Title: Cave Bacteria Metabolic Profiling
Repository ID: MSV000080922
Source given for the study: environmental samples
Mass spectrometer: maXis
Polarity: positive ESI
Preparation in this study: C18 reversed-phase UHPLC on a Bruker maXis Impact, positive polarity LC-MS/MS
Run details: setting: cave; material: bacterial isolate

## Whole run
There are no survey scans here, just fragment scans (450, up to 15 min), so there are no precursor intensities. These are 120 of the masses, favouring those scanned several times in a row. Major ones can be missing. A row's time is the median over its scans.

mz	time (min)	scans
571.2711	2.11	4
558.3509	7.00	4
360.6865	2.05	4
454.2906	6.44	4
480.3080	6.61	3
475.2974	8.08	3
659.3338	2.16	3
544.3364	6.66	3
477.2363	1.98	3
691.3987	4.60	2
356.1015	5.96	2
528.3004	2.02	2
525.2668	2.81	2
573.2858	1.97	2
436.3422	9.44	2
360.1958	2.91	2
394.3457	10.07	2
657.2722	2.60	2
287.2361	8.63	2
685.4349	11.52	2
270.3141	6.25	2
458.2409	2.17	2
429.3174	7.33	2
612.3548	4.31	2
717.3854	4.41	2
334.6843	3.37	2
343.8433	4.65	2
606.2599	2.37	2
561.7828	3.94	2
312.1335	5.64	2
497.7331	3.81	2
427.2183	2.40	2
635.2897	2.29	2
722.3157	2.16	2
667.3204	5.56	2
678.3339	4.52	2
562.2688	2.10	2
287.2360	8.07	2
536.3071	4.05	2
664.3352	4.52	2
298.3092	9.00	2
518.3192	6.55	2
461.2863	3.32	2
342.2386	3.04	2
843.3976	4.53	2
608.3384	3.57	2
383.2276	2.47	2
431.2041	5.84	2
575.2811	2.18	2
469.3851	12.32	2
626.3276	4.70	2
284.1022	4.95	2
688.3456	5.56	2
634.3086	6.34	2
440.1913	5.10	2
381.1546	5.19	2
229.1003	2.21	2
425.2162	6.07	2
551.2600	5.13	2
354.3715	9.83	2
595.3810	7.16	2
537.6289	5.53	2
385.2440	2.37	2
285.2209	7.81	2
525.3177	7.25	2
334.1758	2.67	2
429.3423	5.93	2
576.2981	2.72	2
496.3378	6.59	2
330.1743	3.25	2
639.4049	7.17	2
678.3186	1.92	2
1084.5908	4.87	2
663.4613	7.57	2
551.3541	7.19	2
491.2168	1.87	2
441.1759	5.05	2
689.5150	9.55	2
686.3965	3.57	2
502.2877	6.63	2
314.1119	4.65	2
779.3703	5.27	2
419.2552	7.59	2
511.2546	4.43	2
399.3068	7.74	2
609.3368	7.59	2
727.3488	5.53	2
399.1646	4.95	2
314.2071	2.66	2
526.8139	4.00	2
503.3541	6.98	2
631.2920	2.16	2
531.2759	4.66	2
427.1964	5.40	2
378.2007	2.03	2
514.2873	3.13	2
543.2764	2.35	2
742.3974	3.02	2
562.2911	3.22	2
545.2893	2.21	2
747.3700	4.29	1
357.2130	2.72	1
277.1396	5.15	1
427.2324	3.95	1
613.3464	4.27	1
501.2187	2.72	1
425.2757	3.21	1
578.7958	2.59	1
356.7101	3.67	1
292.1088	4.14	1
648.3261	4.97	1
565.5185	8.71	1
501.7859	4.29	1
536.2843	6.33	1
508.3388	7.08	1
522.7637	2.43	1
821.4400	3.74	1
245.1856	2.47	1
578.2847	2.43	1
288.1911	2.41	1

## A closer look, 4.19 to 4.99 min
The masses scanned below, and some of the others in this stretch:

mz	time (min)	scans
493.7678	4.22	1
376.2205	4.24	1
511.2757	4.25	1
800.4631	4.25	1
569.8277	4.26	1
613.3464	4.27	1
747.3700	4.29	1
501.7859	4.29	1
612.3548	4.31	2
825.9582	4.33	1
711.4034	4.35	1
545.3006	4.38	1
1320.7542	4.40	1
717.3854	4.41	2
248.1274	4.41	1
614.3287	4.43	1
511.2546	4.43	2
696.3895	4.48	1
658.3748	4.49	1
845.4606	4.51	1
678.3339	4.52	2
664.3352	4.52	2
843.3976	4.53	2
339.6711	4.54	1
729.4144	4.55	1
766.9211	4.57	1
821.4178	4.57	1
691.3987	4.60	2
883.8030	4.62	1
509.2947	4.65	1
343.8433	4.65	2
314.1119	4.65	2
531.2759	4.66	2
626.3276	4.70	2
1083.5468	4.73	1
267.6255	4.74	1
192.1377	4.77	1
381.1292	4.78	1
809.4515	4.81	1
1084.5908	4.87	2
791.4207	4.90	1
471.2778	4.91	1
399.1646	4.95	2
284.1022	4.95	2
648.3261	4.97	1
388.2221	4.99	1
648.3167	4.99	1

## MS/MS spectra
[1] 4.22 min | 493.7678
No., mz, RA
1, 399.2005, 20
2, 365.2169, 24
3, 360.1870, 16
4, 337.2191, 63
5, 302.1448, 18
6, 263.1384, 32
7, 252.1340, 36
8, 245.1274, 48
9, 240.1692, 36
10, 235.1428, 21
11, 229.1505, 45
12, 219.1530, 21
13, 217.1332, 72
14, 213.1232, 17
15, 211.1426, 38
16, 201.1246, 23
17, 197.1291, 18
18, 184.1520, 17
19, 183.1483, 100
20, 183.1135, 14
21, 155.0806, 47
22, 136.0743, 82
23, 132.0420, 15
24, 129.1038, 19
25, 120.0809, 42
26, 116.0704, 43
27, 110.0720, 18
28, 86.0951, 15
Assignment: Fragments with one fitting formula: 116.0704 C5H10NO2+, 86.0951 C5H12N+. Often a marker: 86.0951 (leucine or isoleucine immonium); isomers are possible.

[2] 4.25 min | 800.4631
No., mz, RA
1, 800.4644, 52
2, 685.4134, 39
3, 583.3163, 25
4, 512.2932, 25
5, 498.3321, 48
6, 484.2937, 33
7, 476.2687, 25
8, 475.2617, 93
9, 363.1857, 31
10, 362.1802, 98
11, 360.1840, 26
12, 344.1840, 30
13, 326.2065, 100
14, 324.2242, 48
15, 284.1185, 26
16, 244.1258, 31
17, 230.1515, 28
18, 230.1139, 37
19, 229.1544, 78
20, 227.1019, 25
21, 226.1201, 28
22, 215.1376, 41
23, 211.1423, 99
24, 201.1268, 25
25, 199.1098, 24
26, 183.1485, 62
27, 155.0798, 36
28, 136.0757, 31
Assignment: Best ion formula, uncertain: C39H62N9O9+. Estimated probability 0.51.
Peak assignments:
- 800.4644 precursor
- 201.1268 C14H17O+
- 183.1485 C10H19N2O+
- 136.0757 C8H10NO+

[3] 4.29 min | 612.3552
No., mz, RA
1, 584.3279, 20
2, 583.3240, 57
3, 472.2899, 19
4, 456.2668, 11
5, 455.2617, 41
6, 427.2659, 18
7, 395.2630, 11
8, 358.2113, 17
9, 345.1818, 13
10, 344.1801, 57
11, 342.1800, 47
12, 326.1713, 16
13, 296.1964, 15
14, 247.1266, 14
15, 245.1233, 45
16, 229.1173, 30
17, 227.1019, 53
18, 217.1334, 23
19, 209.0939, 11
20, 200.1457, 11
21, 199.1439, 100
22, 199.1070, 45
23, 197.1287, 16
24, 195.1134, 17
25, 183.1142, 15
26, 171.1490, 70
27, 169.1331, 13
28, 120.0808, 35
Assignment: No confident match or formula.

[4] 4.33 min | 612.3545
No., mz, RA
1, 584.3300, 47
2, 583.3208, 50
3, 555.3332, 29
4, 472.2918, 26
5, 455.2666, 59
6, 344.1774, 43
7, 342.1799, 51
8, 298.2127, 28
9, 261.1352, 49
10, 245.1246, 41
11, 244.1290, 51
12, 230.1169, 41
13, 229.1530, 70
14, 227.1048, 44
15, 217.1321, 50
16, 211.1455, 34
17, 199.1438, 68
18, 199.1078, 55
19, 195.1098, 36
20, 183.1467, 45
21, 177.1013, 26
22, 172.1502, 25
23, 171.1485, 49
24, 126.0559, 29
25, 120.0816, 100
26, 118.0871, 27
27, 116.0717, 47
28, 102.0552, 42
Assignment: Fragments with one fitting formula: 118.0871 C5H12NO2+, 116.0717 C5H10NO2+, 102.0552 C4H8NO2+.

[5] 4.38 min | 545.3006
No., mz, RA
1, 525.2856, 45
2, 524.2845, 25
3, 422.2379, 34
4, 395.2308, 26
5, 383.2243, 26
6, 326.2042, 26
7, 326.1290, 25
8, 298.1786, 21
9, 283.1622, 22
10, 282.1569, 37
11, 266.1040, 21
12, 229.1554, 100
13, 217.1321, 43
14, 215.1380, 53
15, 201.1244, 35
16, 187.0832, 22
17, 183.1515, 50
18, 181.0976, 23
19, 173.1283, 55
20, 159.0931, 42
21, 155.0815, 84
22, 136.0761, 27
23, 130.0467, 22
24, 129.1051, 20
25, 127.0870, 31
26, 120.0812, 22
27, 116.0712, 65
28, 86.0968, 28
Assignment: Fragments with one fitting formula: 116.0712 C5H10NO2+, 86.0968 C5H12N+. Often a marker: 86.0968 (leucine or isoleucine immonium); isomers are possible.

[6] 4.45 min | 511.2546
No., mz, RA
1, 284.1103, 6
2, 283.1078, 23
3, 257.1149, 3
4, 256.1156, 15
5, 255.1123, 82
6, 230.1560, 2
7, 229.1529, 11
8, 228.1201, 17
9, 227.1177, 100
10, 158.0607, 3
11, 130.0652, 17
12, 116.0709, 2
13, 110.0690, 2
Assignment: Ion C27H35N4O6+, likely [M+H]+ of C27H34N4O6; structure open. Estimated probability 0.95.
Peak assignments:
- 283.1078 C16H15N2O3+
- 255.1123 C15H15N2O2+
- 229.1529 C11H21N2O3+
- 227.1177 C14H15N2O+
- 130.0652 C9H8N+

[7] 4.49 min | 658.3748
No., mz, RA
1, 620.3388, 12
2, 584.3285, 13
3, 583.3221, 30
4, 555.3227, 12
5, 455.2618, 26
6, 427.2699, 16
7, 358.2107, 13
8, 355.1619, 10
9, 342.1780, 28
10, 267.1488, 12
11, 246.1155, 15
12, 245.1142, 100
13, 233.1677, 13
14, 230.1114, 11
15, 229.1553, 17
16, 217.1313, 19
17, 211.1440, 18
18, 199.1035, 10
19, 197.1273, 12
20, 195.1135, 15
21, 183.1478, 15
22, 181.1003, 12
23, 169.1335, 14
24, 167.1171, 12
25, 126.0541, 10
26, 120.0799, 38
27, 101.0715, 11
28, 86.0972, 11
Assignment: Fragments with one fitting formula: 101.0715 C4H9N2O+, 86.0972 C5H12N+.

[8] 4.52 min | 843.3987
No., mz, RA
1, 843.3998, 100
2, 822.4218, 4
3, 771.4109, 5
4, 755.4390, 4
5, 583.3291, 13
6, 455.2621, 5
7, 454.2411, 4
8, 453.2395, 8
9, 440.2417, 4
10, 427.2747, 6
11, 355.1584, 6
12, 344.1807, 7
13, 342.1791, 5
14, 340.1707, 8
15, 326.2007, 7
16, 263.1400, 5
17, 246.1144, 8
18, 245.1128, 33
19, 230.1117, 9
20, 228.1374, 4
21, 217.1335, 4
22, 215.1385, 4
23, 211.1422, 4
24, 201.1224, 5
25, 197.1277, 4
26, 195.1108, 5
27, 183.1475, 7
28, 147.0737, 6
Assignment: Ion C41H56N8NaO10+, likely [M+Na]+ of C41H56N8O10; structure open. Another ion of the same compound would help confirm this. Estimated probability 0.73.

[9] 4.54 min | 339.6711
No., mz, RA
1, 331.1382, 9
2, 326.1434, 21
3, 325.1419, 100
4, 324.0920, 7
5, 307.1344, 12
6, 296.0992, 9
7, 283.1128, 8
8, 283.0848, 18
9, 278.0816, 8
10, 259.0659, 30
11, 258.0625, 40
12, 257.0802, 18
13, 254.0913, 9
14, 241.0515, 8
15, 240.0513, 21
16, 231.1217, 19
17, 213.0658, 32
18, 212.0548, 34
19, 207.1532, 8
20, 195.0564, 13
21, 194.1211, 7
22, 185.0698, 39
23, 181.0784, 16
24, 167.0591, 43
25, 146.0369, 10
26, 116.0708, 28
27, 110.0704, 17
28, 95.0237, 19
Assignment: Fragments with one fitting formula: 116.0708 C5H10NO2+.

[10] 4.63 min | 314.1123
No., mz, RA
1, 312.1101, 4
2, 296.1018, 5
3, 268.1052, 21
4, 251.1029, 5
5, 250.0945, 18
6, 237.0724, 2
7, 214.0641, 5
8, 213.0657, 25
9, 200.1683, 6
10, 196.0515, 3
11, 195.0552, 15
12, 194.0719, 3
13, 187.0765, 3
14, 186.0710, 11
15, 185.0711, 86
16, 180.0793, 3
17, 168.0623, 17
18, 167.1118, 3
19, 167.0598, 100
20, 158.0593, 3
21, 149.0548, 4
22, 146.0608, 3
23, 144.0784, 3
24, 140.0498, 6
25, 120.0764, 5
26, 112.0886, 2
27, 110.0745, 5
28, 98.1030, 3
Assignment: [M+H]+ of C16H15N3O4; best candidate, uncertain: CC(O)C(NC(=O)c1cc2c(cn1)[nH]c1ccccc12)C(=O)O. Estimated probability 0.59.
Ranked candidates for C16H15N3O4 [M+H]+:
- CC(O)C(NC(=O)c1cc2c(cn1)[nH]c1ccccc12)C(=O)O, p=0.59
- CC(O)C(NC(=O)c1nccc2c1[nH]c1ccccc12)C(=O)O (in silico), p=0.04
- other, p=0.37
Peak assignments:
- 296.1018 C16H14N3O3+ (H2O lost)
- 268.1052 C15H14N3O2+ (CH2O2 lost)
- 213.0657 C12H9N2O2+
- 195.0552 C12H7N2O+
- 185.0711 C11H9N2O+
- 167.0598 C11H7N2+
- 140.0498 C10H6N+

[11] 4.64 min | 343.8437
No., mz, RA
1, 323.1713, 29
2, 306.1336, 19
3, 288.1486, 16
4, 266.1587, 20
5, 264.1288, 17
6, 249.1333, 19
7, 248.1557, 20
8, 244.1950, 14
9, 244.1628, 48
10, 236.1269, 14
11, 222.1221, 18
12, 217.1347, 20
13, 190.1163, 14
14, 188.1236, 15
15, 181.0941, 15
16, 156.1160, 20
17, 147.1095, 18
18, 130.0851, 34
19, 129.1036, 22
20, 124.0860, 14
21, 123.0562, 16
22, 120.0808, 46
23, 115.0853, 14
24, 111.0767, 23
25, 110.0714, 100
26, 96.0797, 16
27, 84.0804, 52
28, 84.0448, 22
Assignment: Fragments with one fitting formula: 115.0853 C5H11N2O+, 84.0804 C5H10N+. Often a marker: 84.0804 (lysine or pipecolate immonium); isomers are possible.

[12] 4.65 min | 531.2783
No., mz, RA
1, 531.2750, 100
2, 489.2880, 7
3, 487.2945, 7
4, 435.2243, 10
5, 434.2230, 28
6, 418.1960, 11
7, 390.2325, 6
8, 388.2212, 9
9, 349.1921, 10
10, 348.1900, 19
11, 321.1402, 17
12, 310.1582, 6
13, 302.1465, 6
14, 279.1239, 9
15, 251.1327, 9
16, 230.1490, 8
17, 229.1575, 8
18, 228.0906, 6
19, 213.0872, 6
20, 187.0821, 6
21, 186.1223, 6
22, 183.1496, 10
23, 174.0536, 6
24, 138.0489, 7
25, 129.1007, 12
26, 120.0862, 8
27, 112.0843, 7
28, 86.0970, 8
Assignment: Ion C25H40N4NaO7+, likely [M+Na]+ of C25H40N4O7; structure open. A better scan would help confirm this. Estimated probability 0.88.
Peak assignments:
- 531.2750 precursor
- 487.2945 C24H40N4NaO5+ (CO2 lost)
- 434.2230 C20H33N3NaO6+ (C5H7NO lost)
- 310.1582 C11H24N3O7+
- 302.1465 C14H21N3NaO3+
- 251.1327 C8H19N4O5+
- 183.1496 C10H19N2O+
- 129.1007 C6H13N2O+
- 112.0843 C3H11N3Na+
- 86.0970 C5H12N+

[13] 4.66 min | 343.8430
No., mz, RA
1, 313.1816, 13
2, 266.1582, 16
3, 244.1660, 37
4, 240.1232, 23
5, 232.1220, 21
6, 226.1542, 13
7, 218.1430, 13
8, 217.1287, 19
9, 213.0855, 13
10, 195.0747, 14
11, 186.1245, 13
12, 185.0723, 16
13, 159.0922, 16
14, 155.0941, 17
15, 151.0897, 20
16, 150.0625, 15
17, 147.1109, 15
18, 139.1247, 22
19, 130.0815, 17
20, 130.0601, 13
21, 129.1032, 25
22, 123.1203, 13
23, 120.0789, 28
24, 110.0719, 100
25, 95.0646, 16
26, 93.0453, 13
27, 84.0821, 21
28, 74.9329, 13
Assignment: Fragments with one fitting formula: 139.1247 C8H15N2+, 84.0821 C5H10N+. Often a marker: 84.0821 (lysine or pipecolate immonium); isomers are possible.

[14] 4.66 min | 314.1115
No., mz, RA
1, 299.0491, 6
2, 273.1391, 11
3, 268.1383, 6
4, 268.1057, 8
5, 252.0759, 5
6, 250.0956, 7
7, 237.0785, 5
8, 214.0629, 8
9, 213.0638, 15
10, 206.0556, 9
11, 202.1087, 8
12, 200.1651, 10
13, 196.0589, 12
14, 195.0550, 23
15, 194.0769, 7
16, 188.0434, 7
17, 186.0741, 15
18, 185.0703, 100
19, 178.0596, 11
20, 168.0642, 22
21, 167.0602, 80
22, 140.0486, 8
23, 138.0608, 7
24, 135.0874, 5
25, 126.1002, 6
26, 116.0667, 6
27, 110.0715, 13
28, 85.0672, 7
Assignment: [M+H]+ of C16H15N3O4; best candidate, uncertain: CC(O)C(NC(=O)c1cc2c(cn1)[nH]c1ccccc12)C(=O)O. Estimated probability 0.60.
Ranked candidates for C16H15N3O4 [M+H]+:
- CC(O)C(NC(=O)c1cc2c(cn1)[nH]c1ccccc12)C(=O)O, p=0.60
- other, p=0.40
Peak assignments:
- 268.1057 C15H14N3O2+ (CH2O2 lost)
- 252.0759 C14H10N3O2+ (C2H6O2 lost)
- 213.0638 C12H9N2O2+
- 206.0556 C9H8N3O3+
- 196.0589 C9H10NO4+
- 195.0550 C12H7N2O+
- 188.0434 C9H6N3O2+
- 185.0703 C11H9N2O+
- 178.0596 C8H8N3O2+
- 167.0602 C11H7N2+
- 140.0486 C10H6N+
- 110.0715 C5H8N3+

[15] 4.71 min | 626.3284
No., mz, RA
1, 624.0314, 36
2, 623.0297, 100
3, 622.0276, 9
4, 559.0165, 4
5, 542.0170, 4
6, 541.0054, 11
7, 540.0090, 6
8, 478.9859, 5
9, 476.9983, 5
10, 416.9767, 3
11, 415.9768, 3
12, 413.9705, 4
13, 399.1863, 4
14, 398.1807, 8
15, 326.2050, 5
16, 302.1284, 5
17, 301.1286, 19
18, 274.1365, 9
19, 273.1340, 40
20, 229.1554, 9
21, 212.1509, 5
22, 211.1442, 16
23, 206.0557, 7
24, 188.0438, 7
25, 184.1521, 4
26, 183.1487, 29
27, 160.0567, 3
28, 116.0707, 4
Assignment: Ion C31H44N7O7+, likely [M+H]+ of C31H43N7O7; structure open. Some main peaks are unassigned, so the spectrum may be mixed.

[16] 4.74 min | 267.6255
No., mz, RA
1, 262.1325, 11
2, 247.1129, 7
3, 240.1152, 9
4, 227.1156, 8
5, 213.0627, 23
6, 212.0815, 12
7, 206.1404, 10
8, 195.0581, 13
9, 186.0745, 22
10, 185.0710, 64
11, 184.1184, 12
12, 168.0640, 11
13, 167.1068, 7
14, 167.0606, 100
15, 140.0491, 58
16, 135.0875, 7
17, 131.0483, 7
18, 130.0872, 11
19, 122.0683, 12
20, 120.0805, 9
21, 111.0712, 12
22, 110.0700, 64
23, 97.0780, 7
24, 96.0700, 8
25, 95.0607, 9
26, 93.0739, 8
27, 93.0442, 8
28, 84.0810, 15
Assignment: Unknown.

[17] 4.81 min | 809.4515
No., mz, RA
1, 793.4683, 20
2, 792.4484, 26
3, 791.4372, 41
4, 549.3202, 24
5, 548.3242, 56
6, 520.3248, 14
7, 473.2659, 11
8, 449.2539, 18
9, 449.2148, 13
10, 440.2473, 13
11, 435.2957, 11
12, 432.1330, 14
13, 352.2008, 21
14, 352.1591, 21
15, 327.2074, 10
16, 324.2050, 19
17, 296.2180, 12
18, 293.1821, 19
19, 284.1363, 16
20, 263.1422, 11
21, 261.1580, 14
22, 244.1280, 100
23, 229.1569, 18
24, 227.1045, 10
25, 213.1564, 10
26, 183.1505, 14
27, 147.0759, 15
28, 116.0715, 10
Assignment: Losses from the precursor: H2O to 791.4372. Fragments with one fitting formula: 116.0715 C5H10NO2+.

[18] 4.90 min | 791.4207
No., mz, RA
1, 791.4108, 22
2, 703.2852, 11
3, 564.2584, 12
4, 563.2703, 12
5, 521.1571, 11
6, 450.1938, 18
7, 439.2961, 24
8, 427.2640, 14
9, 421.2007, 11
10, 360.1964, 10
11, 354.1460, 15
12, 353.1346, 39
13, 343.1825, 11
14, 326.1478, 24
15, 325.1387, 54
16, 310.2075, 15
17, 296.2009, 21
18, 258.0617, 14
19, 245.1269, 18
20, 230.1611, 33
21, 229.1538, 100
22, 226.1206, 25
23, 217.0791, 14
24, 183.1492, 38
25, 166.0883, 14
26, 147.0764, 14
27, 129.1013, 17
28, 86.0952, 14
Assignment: Fragments with one fitting formula: 86.0952 C5H12N+.

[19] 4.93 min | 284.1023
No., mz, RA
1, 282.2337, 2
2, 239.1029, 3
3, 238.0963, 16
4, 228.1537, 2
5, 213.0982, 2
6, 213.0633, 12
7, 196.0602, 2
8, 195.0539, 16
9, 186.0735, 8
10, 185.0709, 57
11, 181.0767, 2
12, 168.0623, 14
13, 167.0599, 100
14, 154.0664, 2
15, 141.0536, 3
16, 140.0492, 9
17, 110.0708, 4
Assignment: [M+H]+ of C15H13N3O3; best candidate, uncertain: 2-(9H-pyrido[3,4-b]indole-3-carbonylamino)propanoic acid, CC(NC(=O)c1cc2c(cn1)[nH]c1ccccc12)C(=O)O. Estimated probability 0.50.
Ranked candidates for C15H13N3O3 [M+H]+:
- 2-(9H-pyrido[3,4-b]indole-3-carbonylamino)propanoic acid, CC(NC(=O)c1cc2c(cn1)[nH]c1ccccc12)C(=O)O, p=0.50
- CC(NC(=O)c1nccc2c1[nH]c1ccccc12)C(=O)O (in silico), p=0.08
- other, p=0.42
Peak assignments:
- 238.0963 C14H12N3O+ (CH2O2 lost)
- 195.0539 C12H7N2O+ (C3H7NO2 lost)
- 185.0709 C11H9N2O+ (C4H5NO2 lost)
- 167.0599 C11H7N2+
- 140.0492 C10H6N+

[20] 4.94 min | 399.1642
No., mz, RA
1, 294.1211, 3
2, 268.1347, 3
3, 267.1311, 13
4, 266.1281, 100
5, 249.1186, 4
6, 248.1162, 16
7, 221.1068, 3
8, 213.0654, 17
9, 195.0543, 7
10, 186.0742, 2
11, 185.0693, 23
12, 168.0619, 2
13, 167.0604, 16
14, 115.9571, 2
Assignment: Ion C20H23N4O5+, likely [M+H]+ of C20H22N4O5; structure open. Estimated probability 0.99.
Ranked candidates for C20H22N4O5 [M+H]+:
- CC(C)C(NC(=O)c1cc2c(cn1)[nH]c1ccccc12)C(=O)NC(CO)C(=O)O (in silico), p=0.20
- other, p=0.80
Peak assignments:
- 266.1281 C16H16N3O+
- 213.0654 C12H9N2O2+
- 195.0543 C12H7N2O+
- 185.0693 C11H9N2O+
- 167.0604 C11H7N2+

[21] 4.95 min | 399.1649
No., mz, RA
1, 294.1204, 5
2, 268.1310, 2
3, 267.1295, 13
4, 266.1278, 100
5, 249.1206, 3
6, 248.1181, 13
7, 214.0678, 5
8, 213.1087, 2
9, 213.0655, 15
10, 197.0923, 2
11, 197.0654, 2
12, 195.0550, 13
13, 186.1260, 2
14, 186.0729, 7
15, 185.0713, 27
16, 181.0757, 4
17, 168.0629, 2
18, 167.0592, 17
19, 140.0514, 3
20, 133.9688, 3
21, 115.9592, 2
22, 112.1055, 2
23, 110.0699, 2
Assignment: Ion C20H23N4O5+, likely [M+H]+ of C20H22N4O5; structure open. Estimated probability 0.97.
Ranked candidates for C20H22N4O5 [M+H]+:
- CC(C)C(NC(=O)c1cc2c(cn1)[nH]c1ccccc12)C(=O)NC(CO)C(=O)O (in silico), p=0.20
- other, p=0.80
Peak assignments:
- 266.1278 C16H16N3O+
- 248.1181 C16H14N3+
- 213.0655 C12H9N2O2+
- 195.0550 C12H7N2O+
- 185.0713 C11H9N2O+
- 181.0757 C12H9N2+
- 167.0592 C11H7N2+

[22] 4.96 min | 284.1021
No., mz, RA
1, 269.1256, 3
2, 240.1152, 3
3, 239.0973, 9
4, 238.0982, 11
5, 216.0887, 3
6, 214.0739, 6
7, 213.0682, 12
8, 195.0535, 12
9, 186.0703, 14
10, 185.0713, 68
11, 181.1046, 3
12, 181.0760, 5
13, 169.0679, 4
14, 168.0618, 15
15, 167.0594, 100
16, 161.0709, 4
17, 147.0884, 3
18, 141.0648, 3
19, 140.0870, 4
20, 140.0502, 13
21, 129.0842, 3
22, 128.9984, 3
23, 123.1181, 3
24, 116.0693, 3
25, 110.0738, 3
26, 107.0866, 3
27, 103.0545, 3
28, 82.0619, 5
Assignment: Ion C15H14N3O3+, likely [M+H]+ of C15H13N3O3; structure open. Estimated probability 0.96.
Ranked candidates for C15H13N3O3 [M+H]+:
- 2-(9H-pyrido[3,4-b]indole-3-carbonylamino)propanoic acid, CC(NC(=O)c1cc2c(cn1)[nH]c1ccccc12)C(=O)O, p=0.51
- CC(NC(=O)c1nccc2c1[nH]c1ccccc12)C(=O)O (in silico), p=0.08
- other, p=0.41
Peak assignments:
- 238.0982 C14H12N3O+ (CH2O2 lost)
- 213.0682 C12H9N2O2+ (C3H5NO lost)
- 195.0535 C12H7N2O+ (C3H7NO2 lost)
- 185.0713 C11H9N2O+ (C4H5NO2 lost)
- 181.0760 C12H9N2+
- 167.0594 C11H7N2+
- 140.0502 C10H6N+

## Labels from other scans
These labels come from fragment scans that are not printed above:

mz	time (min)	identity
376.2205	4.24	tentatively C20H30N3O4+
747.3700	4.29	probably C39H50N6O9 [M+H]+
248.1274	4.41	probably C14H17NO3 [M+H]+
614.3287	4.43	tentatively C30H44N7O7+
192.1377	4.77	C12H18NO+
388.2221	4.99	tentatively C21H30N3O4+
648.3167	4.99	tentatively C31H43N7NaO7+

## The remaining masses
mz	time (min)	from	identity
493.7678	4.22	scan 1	no label
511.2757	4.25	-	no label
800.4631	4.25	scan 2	tentatively C39H62N9O9+
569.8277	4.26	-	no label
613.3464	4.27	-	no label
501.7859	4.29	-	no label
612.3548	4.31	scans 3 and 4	no label
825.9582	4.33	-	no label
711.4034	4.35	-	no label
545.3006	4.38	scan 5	no label
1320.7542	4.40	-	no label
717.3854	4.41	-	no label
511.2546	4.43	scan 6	probably C27H34N4O6 [M+H]+
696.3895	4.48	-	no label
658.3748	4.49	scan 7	no label
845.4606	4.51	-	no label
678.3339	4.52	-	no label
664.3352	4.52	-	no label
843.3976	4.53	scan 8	probably C41H56N8O10 [M+Na]+
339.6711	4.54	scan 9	no label
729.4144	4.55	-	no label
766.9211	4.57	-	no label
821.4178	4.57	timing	probably [M+H]+ of the molecule that gives 843.3976 (C41H56N8O10)
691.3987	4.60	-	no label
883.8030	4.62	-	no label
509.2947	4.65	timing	probably [M+H]+ of the molecule that gives 531.2759 (C25H40N4O7)
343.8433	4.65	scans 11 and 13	no label
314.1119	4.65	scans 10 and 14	tentatively CC(O)C(NC(=O)c1cc2c(cn1)[nH]c1ccccc12)C(=O)O, C16H15N3O4 [M+H]+
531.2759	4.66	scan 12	probably C25H40N4O7 [M+Na]+
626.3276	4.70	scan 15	probably C31H43N7O7 [M+H]+ (the spectrum may be mixed)
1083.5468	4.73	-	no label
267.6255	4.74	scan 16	no label
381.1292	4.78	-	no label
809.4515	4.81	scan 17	no label
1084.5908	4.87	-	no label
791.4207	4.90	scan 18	no label
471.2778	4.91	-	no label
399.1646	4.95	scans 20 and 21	probably C20H22N4O5 [M+H]+
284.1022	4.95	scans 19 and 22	tentatively 2-(9H-pyrido[3,4-b]indole-3-carbonylamino)propanoic acid, C15H13N3O3 [M+H]+
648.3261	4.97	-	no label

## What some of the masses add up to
- At 4.53 min, 2 masses probably come from one molecule, C41H56N8O10: 843.3976 [M+Na]+ and 821.4178 [M+H]+.
- At 4.66 min, 2 masses probably come from one molecule, C25H40N4O7: 531.2759 [M+Na]+ and 509.2947 [M+H]+.